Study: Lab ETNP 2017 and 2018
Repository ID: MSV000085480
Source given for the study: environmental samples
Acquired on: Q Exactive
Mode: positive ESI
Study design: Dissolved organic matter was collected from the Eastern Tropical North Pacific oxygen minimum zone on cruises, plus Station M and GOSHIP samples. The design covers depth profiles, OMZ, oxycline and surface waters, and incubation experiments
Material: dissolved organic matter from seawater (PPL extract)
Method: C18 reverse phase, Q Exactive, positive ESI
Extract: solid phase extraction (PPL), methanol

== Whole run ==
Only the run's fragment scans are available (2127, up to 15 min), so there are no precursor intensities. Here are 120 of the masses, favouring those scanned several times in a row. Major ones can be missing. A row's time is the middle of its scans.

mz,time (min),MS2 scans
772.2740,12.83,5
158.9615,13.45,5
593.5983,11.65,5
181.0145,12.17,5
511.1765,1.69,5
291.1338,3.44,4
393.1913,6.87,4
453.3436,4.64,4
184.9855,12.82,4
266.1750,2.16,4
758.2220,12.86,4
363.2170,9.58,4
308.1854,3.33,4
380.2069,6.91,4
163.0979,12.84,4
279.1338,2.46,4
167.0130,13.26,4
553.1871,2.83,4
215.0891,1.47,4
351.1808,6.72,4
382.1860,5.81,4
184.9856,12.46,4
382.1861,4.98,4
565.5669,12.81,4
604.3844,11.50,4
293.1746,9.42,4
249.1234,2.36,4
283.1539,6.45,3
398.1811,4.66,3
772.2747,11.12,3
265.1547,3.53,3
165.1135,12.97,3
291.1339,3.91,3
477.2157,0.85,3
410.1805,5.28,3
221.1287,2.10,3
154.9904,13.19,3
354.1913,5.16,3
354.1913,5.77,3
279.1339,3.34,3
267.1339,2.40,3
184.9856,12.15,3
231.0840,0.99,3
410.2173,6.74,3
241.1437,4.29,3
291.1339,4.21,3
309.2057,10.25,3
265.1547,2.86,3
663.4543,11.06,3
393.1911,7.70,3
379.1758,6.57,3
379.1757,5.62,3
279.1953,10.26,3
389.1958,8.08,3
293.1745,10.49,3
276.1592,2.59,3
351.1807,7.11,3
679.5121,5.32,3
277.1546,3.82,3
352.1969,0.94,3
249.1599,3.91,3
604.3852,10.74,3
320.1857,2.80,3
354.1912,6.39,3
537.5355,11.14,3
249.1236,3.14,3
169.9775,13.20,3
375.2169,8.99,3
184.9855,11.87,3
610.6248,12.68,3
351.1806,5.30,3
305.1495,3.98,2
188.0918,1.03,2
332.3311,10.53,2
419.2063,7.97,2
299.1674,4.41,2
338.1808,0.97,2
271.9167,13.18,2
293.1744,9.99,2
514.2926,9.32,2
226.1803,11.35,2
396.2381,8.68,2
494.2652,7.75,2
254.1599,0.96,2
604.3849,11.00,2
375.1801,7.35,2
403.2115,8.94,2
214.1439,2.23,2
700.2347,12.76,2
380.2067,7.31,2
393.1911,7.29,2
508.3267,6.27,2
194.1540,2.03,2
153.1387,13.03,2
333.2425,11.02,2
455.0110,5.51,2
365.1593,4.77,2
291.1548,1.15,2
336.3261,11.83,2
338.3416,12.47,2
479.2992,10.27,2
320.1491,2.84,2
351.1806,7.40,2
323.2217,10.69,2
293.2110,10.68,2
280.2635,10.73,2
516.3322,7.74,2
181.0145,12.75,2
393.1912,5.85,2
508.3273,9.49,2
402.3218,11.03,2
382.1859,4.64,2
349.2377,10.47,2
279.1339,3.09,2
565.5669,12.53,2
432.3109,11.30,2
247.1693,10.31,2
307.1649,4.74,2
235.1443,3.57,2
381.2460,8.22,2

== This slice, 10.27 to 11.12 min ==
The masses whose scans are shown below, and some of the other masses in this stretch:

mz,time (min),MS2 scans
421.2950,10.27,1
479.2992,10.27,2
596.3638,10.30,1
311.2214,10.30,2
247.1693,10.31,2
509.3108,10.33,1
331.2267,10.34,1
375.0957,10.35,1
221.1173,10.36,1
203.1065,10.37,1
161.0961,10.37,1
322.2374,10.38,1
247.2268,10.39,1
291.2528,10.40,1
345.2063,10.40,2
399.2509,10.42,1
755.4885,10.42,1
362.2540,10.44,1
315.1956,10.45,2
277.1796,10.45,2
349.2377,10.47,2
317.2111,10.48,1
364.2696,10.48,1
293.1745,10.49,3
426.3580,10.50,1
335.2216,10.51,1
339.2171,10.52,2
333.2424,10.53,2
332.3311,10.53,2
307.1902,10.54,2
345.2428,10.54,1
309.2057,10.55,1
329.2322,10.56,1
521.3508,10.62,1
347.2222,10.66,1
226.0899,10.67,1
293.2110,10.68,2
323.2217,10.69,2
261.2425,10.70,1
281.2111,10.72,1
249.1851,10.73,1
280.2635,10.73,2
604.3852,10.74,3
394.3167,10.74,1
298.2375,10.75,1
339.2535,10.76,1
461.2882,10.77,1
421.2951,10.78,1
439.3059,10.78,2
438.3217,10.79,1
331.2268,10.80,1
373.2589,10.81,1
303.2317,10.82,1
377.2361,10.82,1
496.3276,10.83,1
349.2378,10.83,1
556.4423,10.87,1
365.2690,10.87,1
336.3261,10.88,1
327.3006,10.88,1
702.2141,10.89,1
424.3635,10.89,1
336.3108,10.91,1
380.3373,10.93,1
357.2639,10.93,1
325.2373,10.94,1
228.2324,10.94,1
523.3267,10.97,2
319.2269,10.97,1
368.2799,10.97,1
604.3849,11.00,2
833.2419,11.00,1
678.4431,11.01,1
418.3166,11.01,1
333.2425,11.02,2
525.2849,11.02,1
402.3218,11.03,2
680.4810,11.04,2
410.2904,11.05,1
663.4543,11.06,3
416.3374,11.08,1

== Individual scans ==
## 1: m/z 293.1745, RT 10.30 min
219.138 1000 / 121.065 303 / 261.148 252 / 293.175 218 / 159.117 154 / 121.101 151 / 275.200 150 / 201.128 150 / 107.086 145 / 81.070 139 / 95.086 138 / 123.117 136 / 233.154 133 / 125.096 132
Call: Composition C17H25O4+; not identified further.
Fragment ions:
- m/z 81.070 C6H9+
- m/z 95.086 C7H11+
- m/z 107.086 C8H11+
- m/z 121.065 C8H9O+
- m/z 123.117 C9H15+
- m/z 125.096 C8H13O+
- m/z 159.117 C12H15+
- m/z 201.128 C14H17O+ (C3H8O3 lost)
- m/z 219.138 C14H19O2+ (C3H6O2 lost)
- m/z 233.154 C15H21O2+ (C2H4O2 lost)
- m/z 261.148 C16H21O3+ (CH4O lost)
- m/z 293.175 C17H25O4+ precursor

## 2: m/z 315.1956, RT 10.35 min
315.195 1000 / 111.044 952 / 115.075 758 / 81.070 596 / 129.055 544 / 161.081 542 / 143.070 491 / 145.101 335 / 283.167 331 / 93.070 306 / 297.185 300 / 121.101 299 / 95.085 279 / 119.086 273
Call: Composition C20H27O3+; not identified further.
Fragment ions:
- m/z 81.070 C6H9+
- m/z 93.070 C7H9+
- m/z 95.085 C7H11+
- m/z 111.044 C6H7O2+
- m/z 115.075 C6H11O2+
- m/z 119.086 C9H11+
- m/z 129.055 C6H9O3+
- m/z 143.070 C7H11O3+
- m/z 297.185 C20H25O2+ (H2O lost)
- m/z 315.195 C20H27O3+ precursor

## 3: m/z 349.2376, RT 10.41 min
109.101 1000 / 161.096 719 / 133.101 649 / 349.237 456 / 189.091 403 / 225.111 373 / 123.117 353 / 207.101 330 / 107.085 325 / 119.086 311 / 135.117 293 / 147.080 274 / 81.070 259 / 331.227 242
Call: Composition C21H33O4+; not identified further.
Fragment ions:
- m/z 81.070 C6H9+
- m/z 107.085 C8H11+
- m/z 109.101 C8H13+
- m/z 119.086 C9H11+
- m/z 123.117 C9H15+
- m/z 135.117 C10H15+
- m/z 147.080 C10H11O+
- m/z 161.096 C11H13O+
- m/z 189.091 C12H13O2+
- m/z 207.101 C12H15O3+
- m/z 225.111 C12H17O4+
- m/z 331.227 C21H31O3+ (H2O lost)
- m/z 349.237 C21H33O4+ precursor

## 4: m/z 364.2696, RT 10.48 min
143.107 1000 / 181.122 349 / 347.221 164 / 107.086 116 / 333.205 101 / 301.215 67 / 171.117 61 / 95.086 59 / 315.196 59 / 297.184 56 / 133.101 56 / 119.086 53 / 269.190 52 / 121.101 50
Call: Likely formula C18H34O6 ([M+NH4]+, ion C18H38NO6+).
Fragment ions:
- m/z 95.086 C7H11+
- m/z 107.086 C8H11+
- m/z 119.086 C9H11+
- m/z 143.107 C8H15O2+
- m/z 171.117 C13H15+
- m/z 181.122 C11H17O2+

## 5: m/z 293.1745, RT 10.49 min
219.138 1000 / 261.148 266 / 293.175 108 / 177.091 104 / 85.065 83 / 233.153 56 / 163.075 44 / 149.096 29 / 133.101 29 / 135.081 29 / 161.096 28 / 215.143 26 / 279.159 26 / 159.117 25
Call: Composition C17H25O4+; not identified further.
Fragment ions:
- m/z 85.065 C5H9O+
- m/z 163.075 C10H11O2+
- m/z 177.091 C11H13O2+
- m/z 219.138 C14H19O2+ (C3H6O2 lost)
- m/z 233.153 C15H21O2+ (C2H4O2 lost)
- m/z 261.148 C16H21O3+ (CH4O lost)
- m/z 293.175 C17H25O4+ precursor

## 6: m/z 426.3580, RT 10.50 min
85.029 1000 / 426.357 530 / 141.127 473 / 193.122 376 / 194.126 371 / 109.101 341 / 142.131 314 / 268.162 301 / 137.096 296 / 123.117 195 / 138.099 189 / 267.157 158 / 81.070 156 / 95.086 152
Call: Best ion formula, uncertain: C25H48NO4+.
Fragment ions:
- m/z 81.070 C6H9+
- m/z 85.029 C4H5O2+
- m/z 95.086 C7H11+
- m/z 109.101 C8H13+
- m/z 123.117 C9H15+
- m/z 137.096 C9H13O+
- m/z 141.127 C9H17O+
- m/z 193.122 C12H17O2+
- m/z 426.357 C25H48NO4+ precursor

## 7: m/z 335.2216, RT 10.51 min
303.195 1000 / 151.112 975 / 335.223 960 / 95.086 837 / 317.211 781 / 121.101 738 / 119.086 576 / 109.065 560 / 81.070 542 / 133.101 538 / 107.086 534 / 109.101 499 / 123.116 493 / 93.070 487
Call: Composition C20H31O4+; not identified further.
Fragment ions:
- m/z 81.070 C6H9+
- m/z 93.070 C7H9+
- m/z 95.086 C7H11+
- m/z 107.086 C8H11+
- m/z 109.065 C7H9O+
- m/z 109.101 C8H13+
- m/z 119.086 C9H11+
- m/z 123.116 C9H15+
- m/z 151.112 C10H15O+
- m/z 303.195 C19H27O3+ (CH4O lost)
- m/z 317.211 C20H29O3+ (H2O lost)
- m/z 335.223 C20H31O4+ precursor

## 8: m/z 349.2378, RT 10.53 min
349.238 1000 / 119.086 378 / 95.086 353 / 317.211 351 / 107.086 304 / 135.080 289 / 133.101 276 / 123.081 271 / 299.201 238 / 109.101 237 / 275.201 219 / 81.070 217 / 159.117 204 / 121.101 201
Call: Composition C21H33O4+; not identified further.
Fragment ions:
- m/z 81.070 C6H9+
- m/z 95.086 C7H11+
- m/z 107.086 C8H11+
- m/z 109.101 C8H13+
- m/z 119.086 C9H11+
- m/z 123.081 C8H11O+
- m/z 159.117 C12H15+
- m/z 275.201 C18H27O2+ (C3H6O2 lost)
- m/z 299.201 C20H27O2+
- m/z 317.211 C20H29O3+ (CH4O lost)
- m/z 349.238 C21H33O4+ precursor

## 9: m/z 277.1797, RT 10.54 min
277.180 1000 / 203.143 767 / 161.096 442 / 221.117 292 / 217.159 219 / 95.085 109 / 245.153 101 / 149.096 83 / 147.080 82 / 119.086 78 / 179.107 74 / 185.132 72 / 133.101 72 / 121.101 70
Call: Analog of Terrecyclic Acid (C=C1C(=O)CC2C3CCC(C(=O)O)C12CC3(C)C); mass difference +28.0313, +C2H4. Formula C17H24O3, [M+H]+. The formula is firmer than the structure.
Fragment ions:
- m/z 95.085 C7H11+
- m/z 119.086 C9H11+
- m/z 147.080 C10H11O+
- m/z 161.096 C11H13O+
- m/z 179.107 C11H15O2+ (C6H10O lost)
- m/z 185.132 C14H17+ (C3H8O3 lost)
- m/z 203.143 C14H19O+ (C3H6O2 lost)
- m/z 217.159 C15H21O+ (C2H4O2 lost)
- m/z 221.117 C13H17O3+ (C4H8 lost)
- m/z 277.180 C17H25O3+ precursor

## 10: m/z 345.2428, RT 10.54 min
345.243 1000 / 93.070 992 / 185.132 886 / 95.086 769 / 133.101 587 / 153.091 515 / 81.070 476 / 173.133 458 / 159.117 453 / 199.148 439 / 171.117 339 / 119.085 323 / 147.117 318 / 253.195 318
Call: Composition C22H33O3+; not identified further.
Fragment ions:
- m/z 81.070 C6H9+
- m/z 93.070 C7H9+
- m/z 95.086 C7H11+
- m/z 119.085 C9H11+
- m/z 147.117 C11H15+
- m/z 153.091 C9H13O2+
- m/z 159.117 C12H15+
- m/z 171.117 C13H15+
- m/z 173.133 C13H17+
- m/z 185.132 C14H17+
- m/z 199.148 C15H19+
- m/z 253.195 C19H25+ (C3H8O3 lost)
- m/z 345.243 C22H33O3+ precursor

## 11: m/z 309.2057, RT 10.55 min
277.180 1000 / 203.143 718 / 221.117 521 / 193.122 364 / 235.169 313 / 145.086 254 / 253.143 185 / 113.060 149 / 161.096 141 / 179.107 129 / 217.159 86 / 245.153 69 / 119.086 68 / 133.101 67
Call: Composition C18H29O4+; not identified further.
Fragment ions:
- m/z 113.060 C6H9O2+
- m/z 119.086 C9H11+
- m/z 161.096 C11H13O+
- m/z 179.107 C11H15O2+
- m/z 193.122 C12H17O2+
- m/z 203.143 C14H19O+
- m/z 217.159 C15H21O+ (C3H8O3 lost)
- m/z 221.117 C13H17O3+ (C5H12O lost)
- m/z 235.169 C15H23O2+ (C3H6O2 lost)
- m/z 245.153 C16H21O2+
- m/z 253.143 C14H21O4+ (C4H8 lost)
- m/z 277.180 C17H25O3+ (CH4O lost)

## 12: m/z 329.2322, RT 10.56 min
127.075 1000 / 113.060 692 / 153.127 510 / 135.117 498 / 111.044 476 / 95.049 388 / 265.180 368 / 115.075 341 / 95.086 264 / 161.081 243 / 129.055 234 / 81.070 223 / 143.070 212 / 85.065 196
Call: Composition C18H33O5+; not identified further.
Fragment ions:
- m/z 81.070 C6H9+
- m/z 85.065 C5H9O+
- m/z 95.049 C6H7O+
- m/z 95.086 C7H11+
- m/z 111.044 C6H7O2+
- m/z 113.060 C6H9O2+
- m/z 115.075 C6H11O2+
- m/z 127.075 C7H11O2+
- m/z 129.055 C6H9O3+
- m/z 135.117 C10H15+
- m/z 143.070 C7H11O3+
- m/z 153.127 C10H17O+
- m/z 161.081 C7H13O4+
- m/z 265.180 C16H25O3+

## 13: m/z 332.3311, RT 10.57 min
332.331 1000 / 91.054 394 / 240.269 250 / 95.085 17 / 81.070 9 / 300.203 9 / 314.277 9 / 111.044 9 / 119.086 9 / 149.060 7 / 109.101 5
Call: Composition C23H42N+; not identified further.
Fragment ions:
- m/z 91.054 C7H7+
- m/z 95.085 C7H11+
- m/z 240.269 C16H34N+ (C7H8 lost)
- m/z 332.331 C23H42N+ precursor

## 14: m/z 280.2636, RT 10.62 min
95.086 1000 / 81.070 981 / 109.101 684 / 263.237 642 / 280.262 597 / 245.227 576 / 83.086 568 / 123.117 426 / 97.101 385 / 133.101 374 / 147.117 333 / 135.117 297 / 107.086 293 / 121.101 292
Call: Composition C18H34NO+; not identified further.
Fragment ions:
- m/z 81.070 C6H9+
- m/z 83.086 C6H11+
- m/z 95.086 C7H11+
- m/z 97.101 C7H13+
- m/z 107.086 C8H11+
- m/z 109.101 C8H13+
- m/z 123.117 C9H15+
- m/z 135.117 C10H15+
- m/z 147.117 C11H15+
- m/z 245.227 C18H29+ (H2O + NH3 lost)
- m/z 263.237 C18H31O+ (NH3 lost)
- m/z 280.262 C18H34NO+ precursor

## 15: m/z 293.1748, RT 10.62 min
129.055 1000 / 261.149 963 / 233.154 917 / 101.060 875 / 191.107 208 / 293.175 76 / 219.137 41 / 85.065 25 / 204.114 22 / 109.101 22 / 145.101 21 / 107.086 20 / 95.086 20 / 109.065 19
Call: Composition C17H25O4+; not identified further.
Fragment ions:
- m/z 101.060 C5H9O2+
- m/z 129.055 C6H9O3+
- m/z 191.107 C12H15O2+
- m/z 219.137 C14H19O2+ (C3H6O2 lost)
- m/z 233.154 C15H21O2+ (C2H4O2 lost)
- m/z 261.149 C16H21O3+ (CH4O lost)
- m/z 293.175 C17H25O4+ precursor

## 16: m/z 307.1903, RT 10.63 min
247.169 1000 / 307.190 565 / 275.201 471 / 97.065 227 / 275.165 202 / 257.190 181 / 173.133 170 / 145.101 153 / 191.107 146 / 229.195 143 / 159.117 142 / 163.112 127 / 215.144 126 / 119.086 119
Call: Composition C18H27O4+; not identified further.
Fragment ions:
- m/z 97.065 C6H9O+
- m/z 119.086 C9H11+
- m/z 159.117 C12H15+
- m/z 163.112 C11H15O+
- m/z 173.133 C13H17+
- m/z 191.107 C12H15O2+
- m/z 215.144 C15H19O+ (C3H8O3 lost)
- m/z 229.195 C17H25+ (CH2O4 lost)
- m/z 247.169 C16H23O2+ (C2H4O2 lost)
- m/z 275.165 C17H23O3+ (CH4O lost)
- m/z 307.190 C18H27O4+ precursor

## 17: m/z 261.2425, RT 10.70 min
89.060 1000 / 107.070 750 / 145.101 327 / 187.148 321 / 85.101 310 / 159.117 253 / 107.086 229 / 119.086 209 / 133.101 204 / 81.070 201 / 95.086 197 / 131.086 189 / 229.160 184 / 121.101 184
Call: Likely formula C15H32O3 ([M+H]+, ion C15H33O3+).
Structure candidates for C15H32O3 [M+H]+, most likely first:
- 2-(2-undecoxyethoxy)ethanol, CCCCCCCCCCCOCCOCCO 24%
- something else 76%
Fragment ions:
- m/z 81.070 C6H9+
- m/z 85.101 C6H13+
- m/z 95.086 C7H11+
- m/z 107.070 C4H11O3+
- m/z 107.086 C8H11+

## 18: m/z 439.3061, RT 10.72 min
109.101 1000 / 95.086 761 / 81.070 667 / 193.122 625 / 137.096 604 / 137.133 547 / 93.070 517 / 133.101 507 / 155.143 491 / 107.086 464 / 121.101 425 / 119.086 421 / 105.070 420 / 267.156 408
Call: Composition C25H43O6+; not identified further.
Fragment ions:
- m/z 81.070 C6H9+
- m/z 93.070 C7H9+
- m/z 95.086 C7H11+
- m/z 105.070 C8H9+
- m/z 107.086 C8H11+
- m/z 109.101 C8H13+
- m/z 119.086 C9H11+
- m/z 137.096 C9H13O+
- m/z 137.133 C10H17+
- m/z 155.143 C10H19O+
- m/z 193.122 C12H17O2+

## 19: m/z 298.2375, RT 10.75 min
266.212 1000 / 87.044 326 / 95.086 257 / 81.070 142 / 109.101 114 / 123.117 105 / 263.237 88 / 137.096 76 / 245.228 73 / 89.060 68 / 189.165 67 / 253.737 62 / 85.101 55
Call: Composition C17H32NO3+; not identified further.
Fragment ions:
- m/z 81.070 C6H9+
- m/z 85.101 C6H13+
- m/z 87.044 C4H7O2+
- m/z 95.086 C7H11+
- m/z 109.101 C8H13+
- m/z 123.117 C9H15+
- m/z 137.096 C9H13O+
- m/z 266.212 C16H28NO2+ (CH4O lost)

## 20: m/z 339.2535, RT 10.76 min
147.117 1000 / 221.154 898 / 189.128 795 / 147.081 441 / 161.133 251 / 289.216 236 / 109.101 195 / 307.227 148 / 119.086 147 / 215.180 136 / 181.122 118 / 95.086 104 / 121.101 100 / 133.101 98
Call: Composition C20H35O4+; not identified further.
Fragment ions:
- m/z 95.086 C7H11+
- m/z 109.101 C8H13+
- m/z 119.086 C9H11+
- m/z 147.081 C10H11O+
- m/z 147.117 C11H15+
- m/z 161.133 C12H17+
- m/z 181.122 C11H17O2+
- m/z 221.154 C14H21O2+
- m/z 289.216 C19H29O2+
- m/z 307.227 C19H31O3+ (CH4O lost)

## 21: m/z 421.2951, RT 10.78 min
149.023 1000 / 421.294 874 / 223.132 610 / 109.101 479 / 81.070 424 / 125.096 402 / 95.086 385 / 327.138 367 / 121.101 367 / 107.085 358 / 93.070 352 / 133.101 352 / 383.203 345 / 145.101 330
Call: Composition C25H41O5+; not identified further.
Fragment ions:
- m/z 81.070 C6H9+
- m/z 93.070 C7H9+
- m/z 95.086 C7H11+
- m/z 107.085 C8H11+
- m/z 109.101 C8H13+
- m/z 125.096 C8H13O+
- m/z 149.023 C8H5O3+
- m/z 223.132 C13H19O3+
- m/z 421.294 C25H41O5+ precursor

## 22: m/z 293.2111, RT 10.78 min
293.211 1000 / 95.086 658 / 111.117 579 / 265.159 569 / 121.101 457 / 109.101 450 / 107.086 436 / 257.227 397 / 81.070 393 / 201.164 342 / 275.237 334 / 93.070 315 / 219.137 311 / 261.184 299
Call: Composition C18H29O3+; not identified further.
Fragment ions:
- m/z 81.070 C6H9+
- m/z 93.070 C7H9+
- m/z 95.086 C7H11+
- m/z 107.086 C8H11+
- m/z 109.101 C8H13+
- m/z 111.117 C8H15+
- m/z 201.164 C15H21+ (C3H8O3 lost)
- m/z 219.137 C14H19O2+ (C4H10O lost)
- m/z 261.184 C17H25O2+ (CH4O lost)
- m/z 293.211 C18H29O3+ precursor

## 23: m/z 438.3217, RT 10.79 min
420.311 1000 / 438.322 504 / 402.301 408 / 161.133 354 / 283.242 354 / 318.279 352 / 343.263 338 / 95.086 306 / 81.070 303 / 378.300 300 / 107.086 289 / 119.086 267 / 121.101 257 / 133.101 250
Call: Composition C25H44NO5+; not identified further.
Fragment ions:
- m/z 81.070 C6H9+
- m/z 95.086 C7H11+
- m/z 107.086 C8H11+
- m/z 119.086 C9H11+
- m/z 161.133 C12H17+
- m/z 318.279 C21H36NO+
- m/z 343.263 C23H35O2+
- m/z 378.300 C23H40NO3+ (C2H4O2 lost)
- m/z 402.301 C25H40NO3+ (2 H2O lost)
- m/z 420.311 C25H42NO4+ (H2O lost)
- m/z 438.322 C25H44NO5+ precursor

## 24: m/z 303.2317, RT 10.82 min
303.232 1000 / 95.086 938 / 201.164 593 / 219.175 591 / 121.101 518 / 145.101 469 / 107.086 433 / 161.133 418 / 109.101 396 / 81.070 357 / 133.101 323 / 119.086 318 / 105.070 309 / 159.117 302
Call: Composition C20H31O2+; not identified further.
Fragment ions:
- m/z 81.070 C6H9+
- m/z 95.086 C7H11+
- m/z 105.070 C8H9+
- m/z 107.086 C8H11+
- m/z 109.101 C8H13+
- m/z 119.086 C9H11+
- m/z 159.117 C12H15+
- m/z 161.133 C12H17+
- m/z 201.164 C15H21+
- m/z 219.175 C15H23O+ (C5H8O lost)
- m/z 303.232 C20H31O2+ precursor

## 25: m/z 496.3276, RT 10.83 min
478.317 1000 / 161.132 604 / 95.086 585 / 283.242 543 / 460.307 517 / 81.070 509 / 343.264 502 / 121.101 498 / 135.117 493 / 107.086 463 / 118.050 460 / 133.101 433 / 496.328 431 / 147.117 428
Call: Composition C27H46NO7+; not identified further.
Fragment ions:
- m/z 81.070 C6H9+
- m/z 95.086 C7H11+
- m/z 107.086 C8H11+
- m/z 118.050 C4H8NO3+
- m/z 135.117 C10H15+
- m/z 147.117 C11H15+
- m/z 161.132 C12H17+
- m/z 283.242 C21H31+
- m/z 343.264 C23H35O2+
- m/z 460.307 C27H42NO5+ (2 H2O lost)
- m/z 478.317 C27H44NO6+ (H2O lost)
- m/z 496.328 C27H46NO7+ precursor

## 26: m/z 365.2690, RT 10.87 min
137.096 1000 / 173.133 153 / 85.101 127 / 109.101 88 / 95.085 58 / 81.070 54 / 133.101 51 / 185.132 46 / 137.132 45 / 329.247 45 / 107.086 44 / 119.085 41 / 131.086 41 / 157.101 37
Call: Composition C22H37O4+; not identified further.
Fragment ions:
- m/z 81.070 C6H9+
- m/z 85.101 C6H13+
- m/z 95.085 C7H11+
- m/z 107.086 C8H11+
- m/z 109.101 C8H13+
- m/z 119.085 C9H11+
- m/z 131.086 C10H11+
- m/z 137.096 C9H13O+
- m/z 137.132 C10H17+
- m/z 173.133 C13H17+
- m/z 185.132 C14H17+
- m/z 329.247 C22H33O2+ (2 H2O lost)

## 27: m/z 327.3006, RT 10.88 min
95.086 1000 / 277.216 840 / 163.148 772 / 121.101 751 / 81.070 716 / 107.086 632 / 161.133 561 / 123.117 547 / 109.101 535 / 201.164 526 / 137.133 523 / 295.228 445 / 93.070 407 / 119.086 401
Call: Composition C19H39N2O2+; not identified further. This scan alone may not settle the call.
Fragment ions:
- m/z 81.070 C6H9+
- m/z 93.070 C7H9+
- m/z 95.086 C7H11+
- m/z 107.086 C8H11+
- m/z 109.101 C8H13+
- m/z 119.086 C9H11+
- m/z 123.117 C9H15+
- m/z 137.133 C10H17+
- m/z 161.133 C12H17+
- m/z 163.148 C12H19+

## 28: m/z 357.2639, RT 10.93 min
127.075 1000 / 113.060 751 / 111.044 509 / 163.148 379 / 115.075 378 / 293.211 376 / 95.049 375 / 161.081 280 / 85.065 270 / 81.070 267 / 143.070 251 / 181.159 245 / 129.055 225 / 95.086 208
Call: Likely formula C20H36O5 ([M+H]+, ion C20H37O5+).
Fragment ions:
- m/z 81.070 C6H9+
- m/z 85.065 C5H9O+
- m/z 95.049 C6H7O+
- m/z 95.086 C7H11+
- m/z 111.044 C6H7O2+
- m/z 113.060 C6H9O2+
- m/z 115.075 C6H11O2+
- m/z 127.075 C7H11O2+
- m/z 129.055 C6H9O3+
- m/z 143.070 C7H11O3+
- m/z 161.081 C7H13O4+
- m/z 163.148 C12H19+
- m/z 181.159 C12H21O+
- m/z 293.211 C18H29O3+

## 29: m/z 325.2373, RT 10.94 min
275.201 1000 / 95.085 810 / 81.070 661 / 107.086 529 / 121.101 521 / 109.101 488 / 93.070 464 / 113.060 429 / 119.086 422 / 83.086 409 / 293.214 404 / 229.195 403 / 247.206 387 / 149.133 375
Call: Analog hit: FA 18:2;O3 | [M+H-H2O]+ | delta +14.0157 | +CH2. That gives C19H33O4+. The formula is firmer than the structure.
Fragment ions:
- m/z 81.070 C6H9+
- m/z 83.086 C6H11+
- m/z 93.070 C7H9+
- m/z 95.085 C7H11+
- m/z 107.086 C8H11+
- m/z 109.101 C8H13+
- m/z 119.086 C9H11+
- m/z 149.133 C11H17+
- m/z 229.195 C17H25+
- m/z 275.201 C18H27O2+

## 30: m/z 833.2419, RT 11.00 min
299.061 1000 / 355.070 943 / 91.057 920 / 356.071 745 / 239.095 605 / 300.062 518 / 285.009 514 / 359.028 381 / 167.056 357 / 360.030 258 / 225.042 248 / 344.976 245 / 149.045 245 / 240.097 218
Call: Reads as siloxane background ion.

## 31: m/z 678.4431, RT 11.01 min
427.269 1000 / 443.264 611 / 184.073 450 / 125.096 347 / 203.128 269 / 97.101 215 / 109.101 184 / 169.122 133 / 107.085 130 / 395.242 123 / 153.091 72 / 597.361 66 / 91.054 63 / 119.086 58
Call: Fragments with one fitting formula: 169.122 C10H17O2+, 125.096 C8H13O+, 119.086 C9H11+, 109.101 C8H13+, 107.085 C8H11+, 97.101 C7H13+, 91.054 C7H7+. No formula scored well. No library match.

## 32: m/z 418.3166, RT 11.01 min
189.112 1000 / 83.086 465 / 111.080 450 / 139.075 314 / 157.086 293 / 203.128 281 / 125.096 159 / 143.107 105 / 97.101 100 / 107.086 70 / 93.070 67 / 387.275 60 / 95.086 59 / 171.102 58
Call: Likely formula C22H40O6 ([M+NH4]+, ion C22H44NO6+).
Fragment ions:
- m/z 83.086 C6H11+
- m/z 93.070 C7H9+
- m/z 95.086 C7H11+
- m/z 97.101 C7H13+
- m/z 107.086 C8H11+
- m/z 111.080 C7H11O+
- m/z 125.096 C8H13O+
- m/z 139.075 C8H11O2+
- m/z 143.107 C8H15O2+
- m/z 157.086 C8H13O3+
- m/z 171.102 C9H15O3+
- m/z 189.112 C9H17O4+
- m/z 203.128 C10H19O4+
- m/z 387.275 C21H39O6+ (CH5N lost)

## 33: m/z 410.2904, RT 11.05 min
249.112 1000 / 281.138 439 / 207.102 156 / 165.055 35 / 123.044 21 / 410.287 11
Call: Ranked ion formulas (unconfirmed): C23H40NO5+ 0.15. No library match.

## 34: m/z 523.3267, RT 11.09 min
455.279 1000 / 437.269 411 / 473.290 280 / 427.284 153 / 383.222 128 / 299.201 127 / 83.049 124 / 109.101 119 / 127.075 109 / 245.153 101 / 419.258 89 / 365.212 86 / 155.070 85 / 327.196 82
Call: Likely formula C29H46O8 ([M+H]+, ion C29H47O8+).
Fragment ions:
- m/z 83.049 C5H7O+
- m/z 109.101 C8H13+
- m/z 127.075 C7H11O2+
- m/z 155.070 C8H11O3+
- m/z 245.153 C16H21O2+
- m/z 299.201 C20H27O2+
- m/z 419.258 C28H35O3+
- m/z 427.284 C27H39O4+
- m/z 437.269 C28H37O4+
- m/z 455.279 C28H39O5+
- m/z 473.290 C28H41O6+

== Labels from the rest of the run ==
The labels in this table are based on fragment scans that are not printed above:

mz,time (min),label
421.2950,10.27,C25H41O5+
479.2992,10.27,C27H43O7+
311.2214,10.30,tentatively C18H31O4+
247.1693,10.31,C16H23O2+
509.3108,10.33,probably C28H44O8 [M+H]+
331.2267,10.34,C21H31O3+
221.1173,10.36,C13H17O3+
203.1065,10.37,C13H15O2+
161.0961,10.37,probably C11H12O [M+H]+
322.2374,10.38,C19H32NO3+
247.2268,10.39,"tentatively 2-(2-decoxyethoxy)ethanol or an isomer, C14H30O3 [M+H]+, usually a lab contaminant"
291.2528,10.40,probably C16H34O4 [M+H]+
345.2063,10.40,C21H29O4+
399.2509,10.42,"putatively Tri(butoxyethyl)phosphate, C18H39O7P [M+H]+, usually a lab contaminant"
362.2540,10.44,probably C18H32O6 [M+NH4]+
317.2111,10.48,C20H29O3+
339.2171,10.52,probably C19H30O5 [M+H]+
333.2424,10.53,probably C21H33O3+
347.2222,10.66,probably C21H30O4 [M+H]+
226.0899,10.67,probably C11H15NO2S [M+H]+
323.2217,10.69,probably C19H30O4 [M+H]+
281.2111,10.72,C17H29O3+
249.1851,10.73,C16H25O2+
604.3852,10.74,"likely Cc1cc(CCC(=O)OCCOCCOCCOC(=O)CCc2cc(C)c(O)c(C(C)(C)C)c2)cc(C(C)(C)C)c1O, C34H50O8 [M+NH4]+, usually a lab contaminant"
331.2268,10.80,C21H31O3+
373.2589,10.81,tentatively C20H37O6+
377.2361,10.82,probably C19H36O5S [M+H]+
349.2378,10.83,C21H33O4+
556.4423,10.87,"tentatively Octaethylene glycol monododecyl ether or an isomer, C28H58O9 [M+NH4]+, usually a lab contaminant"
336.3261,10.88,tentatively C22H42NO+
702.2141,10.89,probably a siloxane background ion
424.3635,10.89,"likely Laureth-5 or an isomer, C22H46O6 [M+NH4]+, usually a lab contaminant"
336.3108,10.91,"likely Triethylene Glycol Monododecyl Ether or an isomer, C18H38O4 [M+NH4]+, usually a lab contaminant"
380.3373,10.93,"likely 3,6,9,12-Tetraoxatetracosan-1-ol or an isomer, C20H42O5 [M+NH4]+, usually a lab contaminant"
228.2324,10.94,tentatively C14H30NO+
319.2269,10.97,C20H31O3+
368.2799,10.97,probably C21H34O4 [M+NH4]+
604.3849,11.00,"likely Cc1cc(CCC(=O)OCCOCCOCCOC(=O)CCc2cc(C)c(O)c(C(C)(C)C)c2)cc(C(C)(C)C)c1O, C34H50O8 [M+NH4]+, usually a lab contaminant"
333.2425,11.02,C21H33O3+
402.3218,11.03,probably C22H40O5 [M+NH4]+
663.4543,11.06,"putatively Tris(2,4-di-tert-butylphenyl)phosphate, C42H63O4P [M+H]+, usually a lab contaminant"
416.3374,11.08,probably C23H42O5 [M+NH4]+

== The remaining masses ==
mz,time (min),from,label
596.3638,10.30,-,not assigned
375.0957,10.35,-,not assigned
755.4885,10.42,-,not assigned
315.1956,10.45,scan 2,C20H27O3+
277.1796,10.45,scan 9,probably C17H24O3 [M+H]+
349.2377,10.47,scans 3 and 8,C21H33O4+
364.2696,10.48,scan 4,probably C18H34O6 [M+NH4]+
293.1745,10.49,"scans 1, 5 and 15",C17H25O4+
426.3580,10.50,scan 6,tentatively C25H48NO4+
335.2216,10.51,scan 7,C20H31O4+
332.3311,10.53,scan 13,C23H42N+
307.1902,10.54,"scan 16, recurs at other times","C18H27O4+ (perhaps background, or a peak's tail)"
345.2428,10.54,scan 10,C22H33O3+
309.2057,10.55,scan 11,C18H29O4+
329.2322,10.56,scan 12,C18H33O5+
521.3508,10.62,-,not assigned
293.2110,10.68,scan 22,C18H29O3+
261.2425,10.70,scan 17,probably C15H32O3 [M+H]+
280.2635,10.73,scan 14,C18H34NO+
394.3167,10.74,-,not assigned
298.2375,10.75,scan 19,C17H32NO3+
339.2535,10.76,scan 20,C20H35O4+
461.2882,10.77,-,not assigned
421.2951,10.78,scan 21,C25H41O5+
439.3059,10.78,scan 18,C25H43O6+
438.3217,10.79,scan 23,C25H44NO5+
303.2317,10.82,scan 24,C20H31O2+
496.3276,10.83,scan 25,C27H46NO7+
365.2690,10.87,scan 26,C22H37O4+
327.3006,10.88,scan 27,probably C19H39N2O2+
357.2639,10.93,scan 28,probably C20H36O5 [M+H]+
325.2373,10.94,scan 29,C19H33O4+
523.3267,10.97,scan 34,probably C29H46O8 [M+H]+
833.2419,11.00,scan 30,probably a siloxane background ion
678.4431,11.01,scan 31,not assigned
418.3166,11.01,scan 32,probably C22H40O6 [M+NH4]+
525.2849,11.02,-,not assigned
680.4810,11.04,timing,"probably [M+NH4]+ of the molecule that gives 663.4543 (putatively Tris(2,4-di-tert-butylphenyl)phosphate), usually a lab contaminant"
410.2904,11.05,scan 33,not assigned

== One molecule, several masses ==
- At 11.06 min, 2 masses probably come from one molecule, putatively Tris(2,4-di-tert-butylphenyl)phosphate (C42H63O4P), usually a lab contaminant: 663.4543 [M+H]+ and 680.4810 [M+NH4]+.